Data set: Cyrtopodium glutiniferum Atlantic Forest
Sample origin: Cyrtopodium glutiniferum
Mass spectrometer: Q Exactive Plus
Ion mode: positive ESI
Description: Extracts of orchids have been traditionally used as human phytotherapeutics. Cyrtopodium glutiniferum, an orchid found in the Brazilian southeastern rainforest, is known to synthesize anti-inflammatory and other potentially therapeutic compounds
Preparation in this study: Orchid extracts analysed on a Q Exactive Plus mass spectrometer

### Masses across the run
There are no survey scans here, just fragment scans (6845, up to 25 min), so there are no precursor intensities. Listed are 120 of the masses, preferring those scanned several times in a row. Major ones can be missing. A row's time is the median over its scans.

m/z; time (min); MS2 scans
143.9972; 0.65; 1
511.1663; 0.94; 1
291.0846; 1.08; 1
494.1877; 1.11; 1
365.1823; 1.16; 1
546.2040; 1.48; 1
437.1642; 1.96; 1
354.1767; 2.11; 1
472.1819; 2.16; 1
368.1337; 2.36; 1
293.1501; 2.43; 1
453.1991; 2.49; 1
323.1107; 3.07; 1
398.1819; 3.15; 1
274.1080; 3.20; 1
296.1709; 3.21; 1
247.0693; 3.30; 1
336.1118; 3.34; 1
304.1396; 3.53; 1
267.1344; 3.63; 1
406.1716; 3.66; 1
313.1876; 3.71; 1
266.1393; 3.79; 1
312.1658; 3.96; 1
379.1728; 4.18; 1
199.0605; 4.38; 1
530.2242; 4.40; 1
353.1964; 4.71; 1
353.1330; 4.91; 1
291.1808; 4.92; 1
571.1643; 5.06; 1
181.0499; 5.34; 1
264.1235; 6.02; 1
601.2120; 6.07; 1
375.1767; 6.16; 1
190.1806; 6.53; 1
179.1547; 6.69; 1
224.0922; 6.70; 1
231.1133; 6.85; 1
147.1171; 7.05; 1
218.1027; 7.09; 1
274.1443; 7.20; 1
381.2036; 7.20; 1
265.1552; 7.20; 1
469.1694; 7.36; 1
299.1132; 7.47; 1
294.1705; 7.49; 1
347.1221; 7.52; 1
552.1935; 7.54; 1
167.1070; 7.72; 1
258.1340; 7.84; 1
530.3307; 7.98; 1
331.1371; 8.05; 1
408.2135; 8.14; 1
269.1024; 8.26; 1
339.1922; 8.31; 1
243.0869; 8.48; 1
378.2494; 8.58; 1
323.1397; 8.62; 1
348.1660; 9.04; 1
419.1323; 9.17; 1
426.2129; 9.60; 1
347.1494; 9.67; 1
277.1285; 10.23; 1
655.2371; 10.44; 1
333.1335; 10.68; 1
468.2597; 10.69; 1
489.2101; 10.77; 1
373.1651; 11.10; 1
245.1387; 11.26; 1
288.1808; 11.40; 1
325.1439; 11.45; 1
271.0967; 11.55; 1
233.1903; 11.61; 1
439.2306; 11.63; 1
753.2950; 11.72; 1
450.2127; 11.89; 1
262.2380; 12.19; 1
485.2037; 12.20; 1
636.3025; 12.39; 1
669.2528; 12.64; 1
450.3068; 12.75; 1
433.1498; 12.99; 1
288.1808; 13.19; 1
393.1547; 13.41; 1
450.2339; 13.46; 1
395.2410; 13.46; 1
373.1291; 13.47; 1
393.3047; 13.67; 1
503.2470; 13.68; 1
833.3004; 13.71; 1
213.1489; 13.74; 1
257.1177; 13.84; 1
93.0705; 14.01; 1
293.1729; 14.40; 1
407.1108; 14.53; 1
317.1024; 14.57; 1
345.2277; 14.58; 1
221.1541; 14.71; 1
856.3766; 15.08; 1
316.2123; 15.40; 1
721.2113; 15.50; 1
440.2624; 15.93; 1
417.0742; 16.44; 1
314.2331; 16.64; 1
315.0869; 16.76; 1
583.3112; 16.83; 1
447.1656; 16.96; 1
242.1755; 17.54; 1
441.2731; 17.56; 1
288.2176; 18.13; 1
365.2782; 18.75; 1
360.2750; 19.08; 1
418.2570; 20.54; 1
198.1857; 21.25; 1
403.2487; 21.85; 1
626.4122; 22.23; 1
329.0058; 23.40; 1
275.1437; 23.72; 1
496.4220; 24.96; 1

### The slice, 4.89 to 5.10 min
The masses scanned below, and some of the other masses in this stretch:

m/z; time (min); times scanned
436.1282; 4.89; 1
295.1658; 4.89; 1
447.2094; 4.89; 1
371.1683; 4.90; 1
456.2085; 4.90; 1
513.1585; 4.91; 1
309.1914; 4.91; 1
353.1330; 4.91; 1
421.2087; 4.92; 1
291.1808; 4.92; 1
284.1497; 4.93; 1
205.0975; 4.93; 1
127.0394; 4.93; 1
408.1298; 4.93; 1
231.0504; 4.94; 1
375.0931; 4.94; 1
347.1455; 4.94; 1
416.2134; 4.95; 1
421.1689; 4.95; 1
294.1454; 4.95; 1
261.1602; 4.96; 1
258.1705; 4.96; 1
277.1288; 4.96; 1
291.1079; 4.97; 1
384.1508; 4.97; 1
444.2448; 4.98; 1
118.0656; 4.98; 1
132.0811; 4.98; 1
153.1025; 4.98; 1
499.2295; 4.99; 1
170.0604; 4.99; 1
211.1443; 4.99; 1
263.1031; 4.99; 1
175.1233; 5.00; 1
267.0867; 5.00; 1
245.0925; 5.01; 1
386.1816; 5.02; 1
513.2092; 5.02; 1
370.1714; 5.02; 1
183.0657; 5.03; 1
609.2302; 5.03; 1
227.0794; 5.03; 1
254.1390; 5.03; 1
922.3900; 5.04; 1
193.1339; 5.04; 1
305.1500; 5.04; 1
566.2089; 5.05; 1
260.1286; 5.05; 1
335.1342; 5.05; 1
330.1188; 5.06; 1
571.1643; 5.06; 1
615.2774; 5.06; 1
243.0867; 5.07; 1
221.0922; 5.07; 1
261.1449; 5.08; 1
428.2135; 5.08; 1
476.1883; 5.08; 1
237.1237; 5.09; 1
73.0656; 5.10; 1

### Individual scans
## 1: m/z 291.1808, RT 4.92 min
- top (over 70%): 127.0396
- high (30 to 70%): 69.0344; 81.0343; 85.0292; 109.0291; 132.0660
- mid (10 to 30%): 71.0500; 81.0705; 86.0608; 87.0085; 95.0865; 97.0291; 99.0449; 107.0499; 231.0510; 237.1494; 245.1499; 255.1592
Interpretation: C14H27O6+; most likely C14H26O6 as [M+H]+. No structure assigned. Confidence 0.94.
Assigned peaks: 237.1494 C14H21O3+ (loss of 3 H2O); 127.0396 C6H7O3+; 109.0291 C6H5O2+; 107.0499 C7H7O+; 99.0449 C5H7O2+; 97.0291 C5H5O2+; 95.0865 C7H11+; 87.0085 C3H3O3+; 85.0292 C4H5O2+; 81.0705 C6H9+; 81.0343 C5H5O+; 71.0500 C4H7O+; 69.0344 C4H5O+

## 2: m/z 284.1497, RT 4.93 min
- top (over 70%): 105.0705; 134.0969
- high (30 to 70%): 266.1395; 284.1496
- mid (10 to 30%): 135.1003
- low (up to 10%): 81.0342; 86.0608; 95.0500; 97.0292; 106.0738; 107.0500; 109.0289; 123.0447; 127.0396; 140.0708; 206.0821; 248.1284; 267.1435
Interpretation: C14H22NO5+; most likely C14H21NO5 as [M+H]+. No structure assigned. Confidence 0.99.
Assigned peaks: 284.1496 C14H22NO5+ (precursor); 266.1395 C14H20NO4+ (loss of H2O); 206.0821 C11H12NO3+; 140.0708 C7H10NO2+; 134.0969 C9H12N+; 127.0396 C6H7O3+; 123.0447 C7H7O2+; 109.0289 C6H5O2+; 107.0500 C7H7O+; 105.0705 C8H9+; 97.0292 C5H5O2+; 95.0500 C6H7O+; 86.0608 C4H8NO+; 81.0342 C5H5O+

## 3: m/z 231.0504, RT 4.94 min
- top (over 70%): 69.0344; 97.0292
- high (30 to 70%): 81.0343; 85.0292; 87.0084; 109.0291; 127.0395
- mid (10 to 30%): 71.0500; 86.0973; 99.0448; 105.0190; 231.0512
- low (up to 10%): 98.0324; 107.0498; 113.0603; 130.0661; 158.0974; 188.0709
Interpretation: Precursor ion composition C9H11O7+; no structure assigned.
Assigned peaks: 231.0512 C9H11O7+ (precursor); 127.0395 C6H7O3+; 113.0603 C6H9O2+; 109.0291 C6H5O2+; 107.0498 C7H7O+; 105.0190 C3H5O4+; 99.0448 C5H7O2+; 97.0292 C5H5O2+; 87.0084 C3H3O3+; 85.0292 C4H5O2+; 81.0343 C5H5O+; 71.0500 C4H7O+; 69.0344 C4H5O+

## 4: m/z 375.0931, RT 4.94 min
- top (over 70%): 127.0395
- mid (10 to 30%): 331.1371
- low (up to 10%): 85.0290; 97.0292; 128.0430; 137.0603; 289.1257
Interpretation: C15H19O11+; most likely C15H18O11 as [M+H]+. No structure assigned. Confidence 0.95.
Structure candidates for C15H18O11 [M+H]+, most likely first: 0.20 Cc1occc(=O)c1OC1OC(COC(=O)CC(=O)O)C(O)C(O)C1O (in silico); 0.80 something else
Assigned peaks: 137.0603 C8H9O2+; 127.0395 C6H7O3+; 97.0292 C5H5O2+

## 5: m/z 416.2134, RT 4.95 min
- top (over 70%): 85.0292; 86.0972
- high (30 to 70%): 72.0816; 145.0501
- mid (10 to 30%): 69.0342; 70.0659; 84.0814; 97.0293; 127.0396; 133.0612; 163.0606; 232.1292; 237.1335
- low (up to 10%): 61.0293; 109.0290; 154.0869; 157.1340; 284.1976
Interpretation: Composition C16H34NO11+; not identified further. Confidence 0.99.
Assigned peaks: 163.0606 C6H11O5+; 154.0869 C8H12NO2+; 145.0501 C6H9O4+; 127.0396 C6H7O3+; 109.0290 C6H5O2+; 97.0293 C5H5O2+; 85.0292 C4H5O2+; 69.0342 C4H5O+; 61.0293 C2H5O2+

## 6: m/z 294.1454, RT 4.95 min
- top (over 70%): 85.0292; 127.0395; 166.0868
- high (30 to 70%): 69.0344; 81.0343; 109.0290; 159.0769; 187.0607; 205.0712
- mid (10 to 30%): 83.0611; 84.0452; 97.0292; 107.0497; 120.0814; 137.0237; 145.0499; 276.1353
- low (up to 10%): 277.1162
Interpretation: C14H20N3O4+ fits the precursor's mass; [M+H]+ of C14H19N3O4. Structure not assigned.
Assigned peaks: 276.1353 C14H18N3O3+ (loss of H2O); 187.0607 C6H9N3O4+•; 166.0868 C9H12NO2+; 159.0769 C6H11N2O3+; 145.0499 C6H9O4+; 137.0237 C7H5O3+; 127.0395 C6H7O3+; 120.0814 C8H10N+; 109.0290 C6H5O2+; 107.0497 C7H7O+; 97.0292 C5H5O2+; 85.0292 C4H5O2+; 84.0452 C4H6NO+; 83.0611 C4H7N2+; 81.0343 C5H5O+; 69.0344 C4H5O+

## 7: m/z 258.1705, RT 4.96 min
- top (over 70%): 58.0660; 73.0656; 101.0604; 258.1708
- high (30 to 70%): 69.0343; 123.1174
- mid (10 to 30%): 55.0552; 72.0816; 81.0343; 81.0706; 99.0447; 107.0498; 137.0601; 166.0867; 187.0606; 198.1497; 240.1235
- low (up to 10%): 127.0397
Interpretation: Composition C13H24NO4+; not identified further. Confidence 0.99.
Assigned peaks: 258.1708 C13H24NO4+ (precursor); 198.1497 C11H20NO2+ (loss of C2H4O2); 137.0601 C8H9O2+; 127.0397 C6H7O3+; 123.1174 C9H15+; 107.0498 C7H7O+; 101.0604 C5H9O2+; 99.0447 C5H7O2+; 81.0706 C6H9+; 81.0343 C5H5O+; 73.0656 C4H9O+; 72.0816 C4H10N+; 69.0343 C4H5O+; 58.0660 C3H8N+; 55.0552 C4H7+

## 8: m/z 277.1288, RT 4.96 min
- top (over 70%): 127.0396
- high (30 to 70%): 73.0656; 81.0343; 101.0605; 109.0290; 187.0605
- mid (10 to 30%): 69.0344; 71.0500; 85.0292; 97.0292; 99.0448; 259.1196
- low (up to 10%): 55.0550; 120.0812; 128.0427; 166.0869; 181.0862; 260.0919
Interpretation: C12H21O7+; most likely C12H20O7 as [M+H]+. No structure assigned. Confidence 0.95.
Assigned peaks: 259.1196 C12H19O6+ (loss of H2O); 187.0605 C8H11O5+ (loss of C4H10O2); 181.0862 C10H13O3+; 127.0396 C6H7O3+; 109.0290 C6H5O2+; 101.0605 C5H9O2+; 99.0448 C5H7O2+; 97.0292 C5H5O2+; 85.0292 C4H5O2+; 81.0343 C5H5O+; 73.0656 C4H9O+; 71.0500 C4H7O+; 69.0344 C4H5O+; 55.0550 C4H7+

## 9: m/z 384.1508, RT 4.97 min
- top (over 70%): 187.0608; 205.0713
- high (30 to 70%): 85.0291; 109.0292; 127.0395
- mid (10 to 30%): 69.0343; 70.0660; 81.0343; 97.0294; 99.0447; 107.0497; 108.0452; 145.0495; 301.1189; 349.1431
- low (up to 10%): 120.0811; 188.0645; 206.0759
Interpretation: C14H26NO11+; most likely C14H22O11 as [M+NH4]+. No structure assigned. Confidence 0.93.
Assigned peaks: 205.0713 C8H13O6+; 187.0608 C8H11O5+; 145.0495 C6H9O4+; 127.0395 C6H7O3+; 109.0292 C6H5O2+; 107.0497 C7H7O+; 99.0447 C5H7O2+; 97.0294 C5H5O2+; 85.0291 C4H5O2+; 81.0343 C5H5O+; 69.0343 C4H5O+

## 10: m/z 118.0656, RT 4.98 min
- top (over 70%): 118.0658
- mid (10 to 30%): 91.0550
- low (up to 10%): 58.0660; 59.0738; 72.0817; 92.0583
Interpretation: Composition C8H8N+; not identified further. Confidence 0.98.
Assigned peaks: 118.0658 C8H8N+ (precursor); 91.0550 C7H7+ (loss of HCN)

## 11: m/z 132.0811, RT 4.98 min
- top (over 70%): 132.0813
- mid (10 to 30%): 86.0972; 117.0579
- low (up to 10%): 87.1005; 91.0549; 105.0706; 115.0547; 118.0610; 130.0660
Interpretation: Composition C9H10N+; not identified further. Confidence 1.00. Likely class: Indoles and derivatives.
Assigned peaks: 132.0813 C9H10N+ (precursor); 117.0579 C8H7N+•; 115.0547 C9H7+ (loss of NH3); 105.0706 C8H9+ (loss of HCN); 91.0549 C7H7+ (loss of C2H3N)

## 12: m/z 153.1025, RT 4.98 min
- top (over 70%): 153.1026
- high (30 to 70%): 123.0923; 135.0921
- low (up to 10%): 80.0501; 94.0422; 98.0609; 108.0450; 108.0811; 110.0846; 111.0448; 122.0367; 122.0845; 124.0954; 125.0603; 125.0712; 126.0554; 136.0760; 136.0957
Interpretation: C8H13N2O+; most likely C8H12N2O as [M+H]+. No structure assigned. Confidence 0.94.
Assigned peaks: 153.1026 C8H13N2O+ (precursor); 136.0760 C8H10NO+ (loss of NH3); 135.0921 C8H11N2+ (loss of H2O); 125.0712 C6H9N2O+ (loss of C2H4); 123.0923 C7H11N2+ (loss of CH2O); 108.0811 C7H10N+ (loss of CH3NO); 108.0450 C6H6NO+ (loss of C2H7N)

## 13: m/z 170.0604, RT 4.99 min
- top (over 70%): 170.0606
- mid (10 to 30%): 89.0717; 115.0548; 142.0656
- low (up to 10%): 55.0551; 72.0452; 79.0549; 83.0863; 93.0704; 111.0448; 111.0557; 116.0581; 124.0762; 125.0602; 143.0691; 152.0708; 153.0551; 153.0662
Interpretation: Composition C11H8NO+; not identified further. Confidence 0.98.
Structure candidates for C11H9NO2 [M+H-H2O]+, most likely first: 0.48 Indoleacrylic acid, O=C(O)C=Cc1c[nH]c2ccccc12; 0.09 3-amino-2-naphthoic acid, Nc1cc2ccccc2cc1C(=O)O; 0.43 something else
Assigned peaks: 170.0606 C11H8NO+ (precursor); 142.0656 C10H8N+ (loss of CO); 115.0548 C9H7+ (loss of C2HNO)

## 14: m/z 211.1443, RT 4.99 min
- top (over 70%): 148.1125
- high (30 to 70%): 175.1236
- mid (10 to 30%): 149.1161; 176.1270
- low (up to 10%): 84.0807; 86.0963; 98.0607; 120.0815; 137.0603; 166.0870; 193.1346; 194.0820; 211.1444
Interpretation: Composition C11H19N2O2+; not identified further. Confidence 1.00.
Assigned peaks: 211.1444 C11H19N2O2+ (precursor); 175.1236 C11H15N2+ (loss of 2 H2O); 148.1125 C10H14N+ (loss of CH5NO2); 137.0603 C8H9O2+ (loss of C3H10N2); 98.0607 C5H8NO+; 84.0807 C5H10N+

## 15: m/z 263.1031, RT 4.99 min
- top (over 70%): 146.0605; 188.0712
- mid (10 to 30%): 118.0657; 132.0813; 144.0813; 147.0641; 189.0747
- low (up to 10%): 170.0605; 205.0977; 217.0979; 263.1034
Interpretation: C13H15N2O4+; most likely C13H14N2O4 as [M+H]+. No structure assigned. Confidence 0.98. Likely class: Indoles and derivatives.
Assigned peaks: 263.1034 C13H15N2O4+ (precursor); 217.0979 C12H13N2O2+ (loss of CH2O2); 205.0977 C11H13N2O2+ (loss of C2H2O2); 188.0712 C11H10NO2+ (loss of C2H5NO2); 170.0605 C11H8NO+ (loss of C2H7NO3); 146.0605 C9H8NO+; 144.0813 C10H10N+; 132.0813 C9H10N+; 118.0657 C8H8N+

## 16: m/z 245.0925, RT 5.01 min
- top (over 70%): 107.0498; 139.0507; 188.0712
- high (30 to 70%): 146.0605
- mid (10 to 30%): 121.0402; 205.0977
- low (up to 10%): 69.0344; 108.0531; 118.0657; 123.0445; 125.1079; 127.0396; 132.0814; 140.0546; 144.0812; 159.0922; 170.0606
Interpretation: C13H13N2O3+; most likely C13H12N2O3 as [M+H]+. No structure assigned. Confidence 0.99.
Assigned peaks: 188.0712 C11H10NO2+ (loss of C2H3NO); 159.0922 C10H11N2+ (loss of C3H2O3); 146.0605 C9H8NO+ (loss of C4H5NO2); 144.0812 C10H10N+; 139.0507 C6H7N2O2+; 132.0814 C9H10N+; 121.0402 C6H5N2O+; 118.0657 C8H8N+; 107.0498 C7H7O+

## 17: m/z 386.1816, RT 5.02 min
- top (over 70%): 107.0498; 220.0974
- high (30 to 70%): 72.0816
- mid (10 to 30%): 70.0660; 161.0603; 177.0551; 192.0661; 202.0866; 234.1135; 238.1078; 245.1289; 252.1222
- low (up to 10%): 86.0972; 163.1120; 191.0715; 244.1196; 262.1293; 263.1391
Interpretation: C18H28NO8+; most likely C18H27NO8 as [M+H]+. No structure assigned. Confidence 0.94.
Assigned peaks: 262.1293 C11H20NO6+; 244.1196 C11H18NO5+; 238.1078 C12H16NO4+; 234.1135 C13H16NO3+; 220.0974 C12H14NO3+; 202.0866 C12H12NO2+; 192.0661 C10H10NO3+; 191.0715 C11H11O3+; 177.0551 C10H9O3+; 163.1120 C11H15O+; 161.0603 C10H9O2+; 107.0498 C7H7O+; 86.0972 C5H12N+; 72.0816 C4H10N+; 70.0660 C4H8N+

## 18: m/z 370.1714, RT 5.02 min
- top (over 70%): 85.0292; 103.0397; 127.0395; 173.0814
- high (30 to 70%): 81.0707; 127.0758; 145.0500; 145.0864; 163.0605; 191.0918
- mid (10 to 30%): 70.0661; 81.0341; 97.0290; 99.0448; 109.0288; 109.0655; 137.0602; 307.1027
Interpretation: C14H28NO10+; most likely C14H24O10 as [M+NH4]+. No structure assigned. Confidence 0.99.
Assigned peaks: 191.0918 C8H15O5+; 173.0814 C8H13O4+; 163.0605 C6H11O5+; 145.0864 C7H13O3+; 145.0500 C6H9O4+; 137.0602 C8H9O2+; 127.0758 C7H11O2+; 127.0395 C6H7O3+; 109.0655 C7H9O+; 109.0288 C6H5O2+; 103.0397 C4H7O3+; 99.0448 C5H7O2+; 97.0290 C5H5O2+; 85.0292 C4H5O2+; 81.0707 C6H9+; 81.0341 C5H5O+

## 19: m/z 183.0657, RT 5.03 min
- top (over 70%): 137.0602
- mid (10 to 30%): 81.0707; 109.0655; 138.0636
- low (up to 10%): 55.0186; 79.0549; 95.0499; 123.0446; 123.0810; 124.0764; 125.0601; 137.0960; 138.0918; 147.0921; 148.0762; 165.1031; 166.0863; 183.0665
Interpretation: C9H11O4+; most likely C9H10O4 as [M+H]+. No structure assigned. Confidence 0.97.
Assigned peaks: 183.0665 C9H11O4+ (precursor); 137.0602 C8H9O2+ (loss of CH2O2); 123.0446 C7H7O2+ (loss of C2H4O2); 109.0655 C7H9O+ (loss of C2H2O3); 95.0499 C6H7O+ (loss of C3H4O3); 81.0707 C6H9+; 79.0549 C6H7+; 55.0186 C3H3O+

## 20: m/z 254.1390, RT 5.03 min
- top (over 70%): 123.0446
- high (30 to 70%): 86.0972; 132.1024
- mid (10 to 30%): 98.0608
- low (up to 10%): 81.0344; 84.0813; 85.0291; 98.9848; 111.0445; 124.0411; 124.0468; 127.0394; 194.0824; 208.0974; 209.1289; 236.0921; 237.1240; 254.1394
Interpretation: C13H20NO4+; most likely C13H19NO4 as [M+H]+. No structure assigned. Confidence 0.99. Likely class: Carboxylic acids and derivatives.
Assigned peaks: 254.1394 C13H20NO4+ (precursor); 208.0974 C11H14NO3+ (loss of C2H6O); 194.0824 C10H12NO3+ (loss of C3H8O); 132.1024 C6H14NO2+; 127.0394 C6H7O3+; 123.0446 C7H7O2+; 111.0445 C6H7O2+; 98.0608 C5H8NO+; 86.0972 C5H12N+; 85.0291 C4H5O2+; 84.0813 C5H10N+; 81.0344 C5H5O+

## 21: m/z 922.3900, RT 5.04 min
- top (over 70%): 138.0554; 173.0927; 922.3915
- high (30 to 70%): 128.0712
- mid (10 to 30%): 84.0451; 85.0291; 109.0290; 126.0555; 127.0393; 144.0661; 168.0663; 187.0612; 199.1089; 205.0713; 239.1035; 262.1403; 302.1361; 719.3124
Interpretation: [M+H]+ of C37H59N7O20; probably (NAG)(anNAM)-AemA, CC(=O)NC1C(OC2C3COC(O3)C(NC(C)=O)C2OC(C)C(=O)NC(C)C(=O)NC(CCC(=O)NC(CCCC(N)C(=O)O)C(=O)NC(C)C(=O)O)C(=O)O)OC(CO)C(O)C1O or a near isomer. Confidence 0.89.
Structure candidates for C37H59N7O20 [M+H]+, most likely first: 0.23 (NAG)(anNAM)-AemA, CC(=O)NC1C(OC2C3COC(O3)C(NC(C)=O)C2OC(C)C(=O)NC(C)C(=O)NC(CCC(=O)NC(CCCC(N)C(=O)O)C(=O)NC(C)C(=O)O)C(=O)O)OC(CO)C(O)C1O; 0.04 CC(=O)NC1C(OC2C3COC(O3)C(NC(C)=O)C2OC(C)C(=O)NC(C)C(=O)NC(CCC(=O)O)C(=O)NC(CCCC(N)C(=O)O)C(=O)NC(C)C(=O)O)OC(CO)C(O)C1O; 0.73 something else
Assigned peaks: 922.3915 C37H60N7O20+ (precursor); 302.1361 C12H20N3O6+; 262.1403 C10H20N3O5+; 239.1035 C11H15N2O4+; 205.0713 C8H13O6+; 199.1089 C9H15N2O3+; 187.0612 C8H11O5+; 173.0927 C7H13N2O3+; 168.0663 C8H10NO3+; 144.0661 C6H10NO3+; 138.0554 C7H8NO2+; 128.0712 C6H10NO2+; 127.0393 C6H7O3+; 126.0555 C6H8NO2+; 109.0290 C6H5O2+; 85.0291 C4H5O2+; 84.0451 C4H6NO+

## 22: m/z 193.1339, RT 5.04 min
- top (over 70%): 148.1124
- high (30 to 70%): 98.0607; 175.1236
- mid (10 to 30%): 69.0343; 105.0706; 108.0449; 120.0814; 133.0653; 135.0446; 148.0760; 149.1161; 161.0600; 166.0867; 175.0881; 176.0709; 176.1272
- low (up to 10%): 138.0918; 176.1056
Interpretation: Composition C11H17N2O+; not identified further. Confidence 0.99.
Assigned peaks: 175.1236 C11H15N2+ (loss of H2O); 148.1124 C10H14N+ (loss of CH3NO); 148.0760 C9H10NO+ (loss of C2H7N); 138.0918 C8H12NO+ (loss of C3H5N); 133.0653 C9H9O+ (loss of C2H8N2); 120.0814 C8H10N+ (loss of C3H7NO); 108.0449 C6H6NO+ (loss of C5H11N); 105.0706 C8H9+ (loss of C3H8N2O); 98.0607 C5H8NO+ (loss of C6H9N); 69.0343 C4H5O+

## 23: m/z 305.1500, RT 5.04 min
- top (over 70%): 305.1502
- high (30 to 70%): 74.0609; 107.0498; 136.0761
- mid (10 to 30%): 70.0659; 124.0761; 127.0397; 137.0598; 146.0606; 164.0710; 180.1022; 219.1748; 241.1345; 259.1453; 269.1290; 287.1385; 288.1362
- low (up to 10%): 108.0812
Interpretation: Composition C16H21N2O4+; not identified further. Confidence 0.99.
Assigned peaks: 305.1502 C16H21N2O4+ (precursor); 269.1290 C16H17N2O2+ (loss of 2 H2O); 259.1453 C15H19N2O2+ (loss of CH2O2); 241.1345 C15H17N2O+ (loss of CH2O2 + H2O); 180.1022 C10H14NO2+; 164.0710 C9H10NO2+; 146.0606 C9H8NO+; 137.0598 C8H9O2+; 136.0761 C8H10NO+; 127.0397 C6H7O3+; 124.0761 C7H10NO+; 108.0812 C7H10N+; 107.0498 C7H7O+; 74.0609 C3H8NO+; 70.0659 C4H8N+

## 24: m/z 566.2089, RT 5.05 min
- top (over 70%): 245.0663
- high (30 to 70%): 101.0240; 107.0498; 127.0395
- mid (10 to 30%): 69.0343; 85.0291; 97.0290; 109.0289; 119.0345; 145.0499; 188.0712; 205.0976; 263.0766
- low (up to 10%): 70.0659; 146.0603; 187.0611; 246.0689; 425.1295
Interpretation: C23H36NO15+; most likely C23H32O15 as [M+NH4]+. No structure assigned. Confidence 0.99. Likely class: Saccharolipids.
Assigned peaks: 263.0766 C10H15O8+; 245.0663 C10H13O7+; 188.0712 C11H10NO2+; 187.0611 C8H11O5+; 145.0499 C6H9O4+; 127.0395 C6H7O3+; 119.0345 C4H7O4+; 109.0289 C6H5O2+; 107.0498 C7H7O+; 101.0240 C4H5O3+; 97.0290 C5H5O2+; 85.0291 C4H5O2+; 69.0343 C4H5O+

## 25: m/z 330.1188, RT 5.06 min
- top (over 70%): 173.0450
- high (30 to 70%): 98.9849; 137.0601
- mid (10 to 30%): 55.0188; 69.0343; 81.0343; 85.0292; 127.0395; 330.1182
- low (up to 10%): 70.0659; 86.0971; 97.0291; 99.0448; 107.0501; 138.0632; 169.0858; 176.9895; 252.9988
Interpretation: Tentative composition C14H20NO8+. This ion alone may not settle the call. Confidence 0.52.
Assigned peaks: 330.1182 C14H20NO8+ (precursor); 173.0450 C7H9O5+; 169.0858 C9H13O3+; 137.0601 C8H9O2+; 127.0395 C6H7O3+; 99.0448 C5H7O2+; 97.0291 C5H5O2+; 86.0971 C5H12N+; 85.0292 C4H5O2+; 81.0343 C5H5O+; 70.0659 C4H8N+; 69.0343 C4H5O+; 55.0188 C3H3O+

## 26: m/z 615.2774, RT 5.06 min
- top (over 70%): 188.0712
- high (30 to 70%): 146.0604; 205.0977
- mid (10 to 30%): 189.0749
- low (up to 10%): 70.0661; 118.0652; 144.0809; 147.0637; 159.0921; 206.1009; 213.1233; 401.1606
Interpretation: Formula C28H33F3N10O3 ([M+H]+), rings plus double bonds: 16. No structure assigned.
Assigned peaks: 146.0604 C9H8NO+; 144.0809 C10H10N+; 118.0652 C8H8N+; 70.0661 C4H8N+

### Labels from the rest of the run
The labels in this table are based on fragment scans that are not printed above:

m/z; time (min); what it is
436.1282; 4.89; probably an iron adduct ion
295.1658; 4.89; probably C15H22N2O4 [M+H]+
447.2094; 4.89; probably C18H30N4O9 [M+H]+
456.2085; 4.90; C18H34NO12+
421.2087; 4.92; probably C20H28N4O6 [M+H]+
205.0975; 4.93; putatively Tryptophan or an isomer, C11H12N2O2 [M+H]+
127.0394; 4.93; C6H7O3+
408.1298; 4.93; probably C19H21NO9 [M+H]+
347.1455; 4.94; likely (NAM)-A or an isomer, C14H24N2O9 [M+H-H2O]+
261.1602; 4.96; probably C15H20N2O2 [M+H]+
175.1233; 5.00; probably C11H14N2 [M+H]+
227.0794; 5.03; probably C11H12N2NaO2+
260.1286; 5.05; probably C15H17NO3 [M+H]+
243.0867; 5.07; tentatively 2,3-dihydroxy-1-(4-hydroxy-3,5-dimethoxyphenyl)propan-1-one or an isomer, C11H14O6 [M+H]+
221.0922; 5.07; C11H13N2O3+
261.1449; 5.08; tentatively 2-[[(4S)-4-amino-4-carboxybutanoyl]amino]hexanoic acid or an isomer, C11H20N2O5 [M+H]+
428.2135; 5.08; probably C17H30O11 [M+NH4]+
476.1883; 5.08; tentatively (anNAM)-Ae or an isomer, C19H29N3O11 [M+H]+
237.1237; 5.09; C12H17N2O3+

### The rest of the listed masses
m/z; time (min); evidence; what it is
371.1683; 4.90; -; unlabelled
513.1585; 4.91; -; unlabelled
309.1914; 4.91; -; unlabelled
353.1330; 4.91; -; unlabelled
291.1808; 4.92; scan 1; probably C14H26O6 [M+H]+
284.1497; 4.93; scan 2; probably C14H21NO5 [M+H]+
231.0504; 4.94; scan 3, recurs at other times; C9H11O7+ (perhaps background, or a peak's tail)
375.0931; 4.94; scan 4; probably C15H18O11 [M+H]+
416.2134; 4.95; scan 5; C16H34NO11+
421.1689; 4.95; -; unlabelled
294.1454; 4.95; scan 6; probably C14H19N3O4 [M+H]+
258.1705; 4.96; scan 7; C13H24NO4+
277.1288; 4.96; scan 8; probably C12H20O7 [M+H]+
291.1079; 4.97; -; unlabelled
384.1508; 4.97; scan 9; probably C14H22O11 [M+NH4]+
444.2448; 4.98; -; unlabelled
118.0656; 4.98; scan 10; C8H8N+
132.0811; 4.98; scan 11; C9H10N+
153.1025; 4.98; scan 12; probably C8H12N2O [M+H]+
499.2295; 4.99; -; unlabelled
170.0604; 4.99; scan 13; C11H8NO+
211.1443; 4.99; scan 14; C11H19N2O2+
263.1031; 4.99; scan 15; probably C13H14N2O4 [M+H]+
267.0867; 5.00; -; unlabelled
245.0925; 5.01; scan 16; probably C13H12N2O3 [M+H]+
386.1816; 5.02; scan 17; probably C18H27NO8 [M+H]+
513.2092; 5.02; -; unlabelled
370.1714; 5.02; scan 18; probably C14H24O10 [M+NH4]+
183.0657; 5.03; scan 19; probably C9H10O4 [M+H]+
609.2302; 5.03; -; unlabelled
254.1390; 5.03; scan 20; probably C13H19NO4 [M+H]+
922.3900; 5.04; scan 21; likely (NAG)(anNAM)-AemA or an isomer, C37H59N7O20 [M+H]+
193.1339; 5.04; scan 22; C11H17N2O+
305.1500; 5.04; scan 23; C16H21N2O4+
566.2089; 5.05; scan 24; probably C23H32O15 [M+NH4]+
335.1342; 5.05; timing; probably [M+H-H2O]+ of the molecule that gives 370.1714 (C14H24O10)
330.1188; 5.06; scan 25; tentatively C14H20NO8+
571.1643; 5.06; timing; probably [M+Na]+ of the molecule that gives 566.2089 (C23H32O15)
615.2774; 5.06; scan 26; probably C28H33F3N10O3 [M+H]+
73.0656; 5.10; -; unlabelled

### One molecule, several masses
- At 5.02 min, 2 masses probably come from one molecule, C14H24O10: 370.1714 [M+NH4]+ and 335.1342 [M+H-H2O]+.
- At 5.05 min, 2 masses probably come from one molecule, C23H32O15: 566.2089 [M+NH4]+ and 571.1643 [M+Na]+.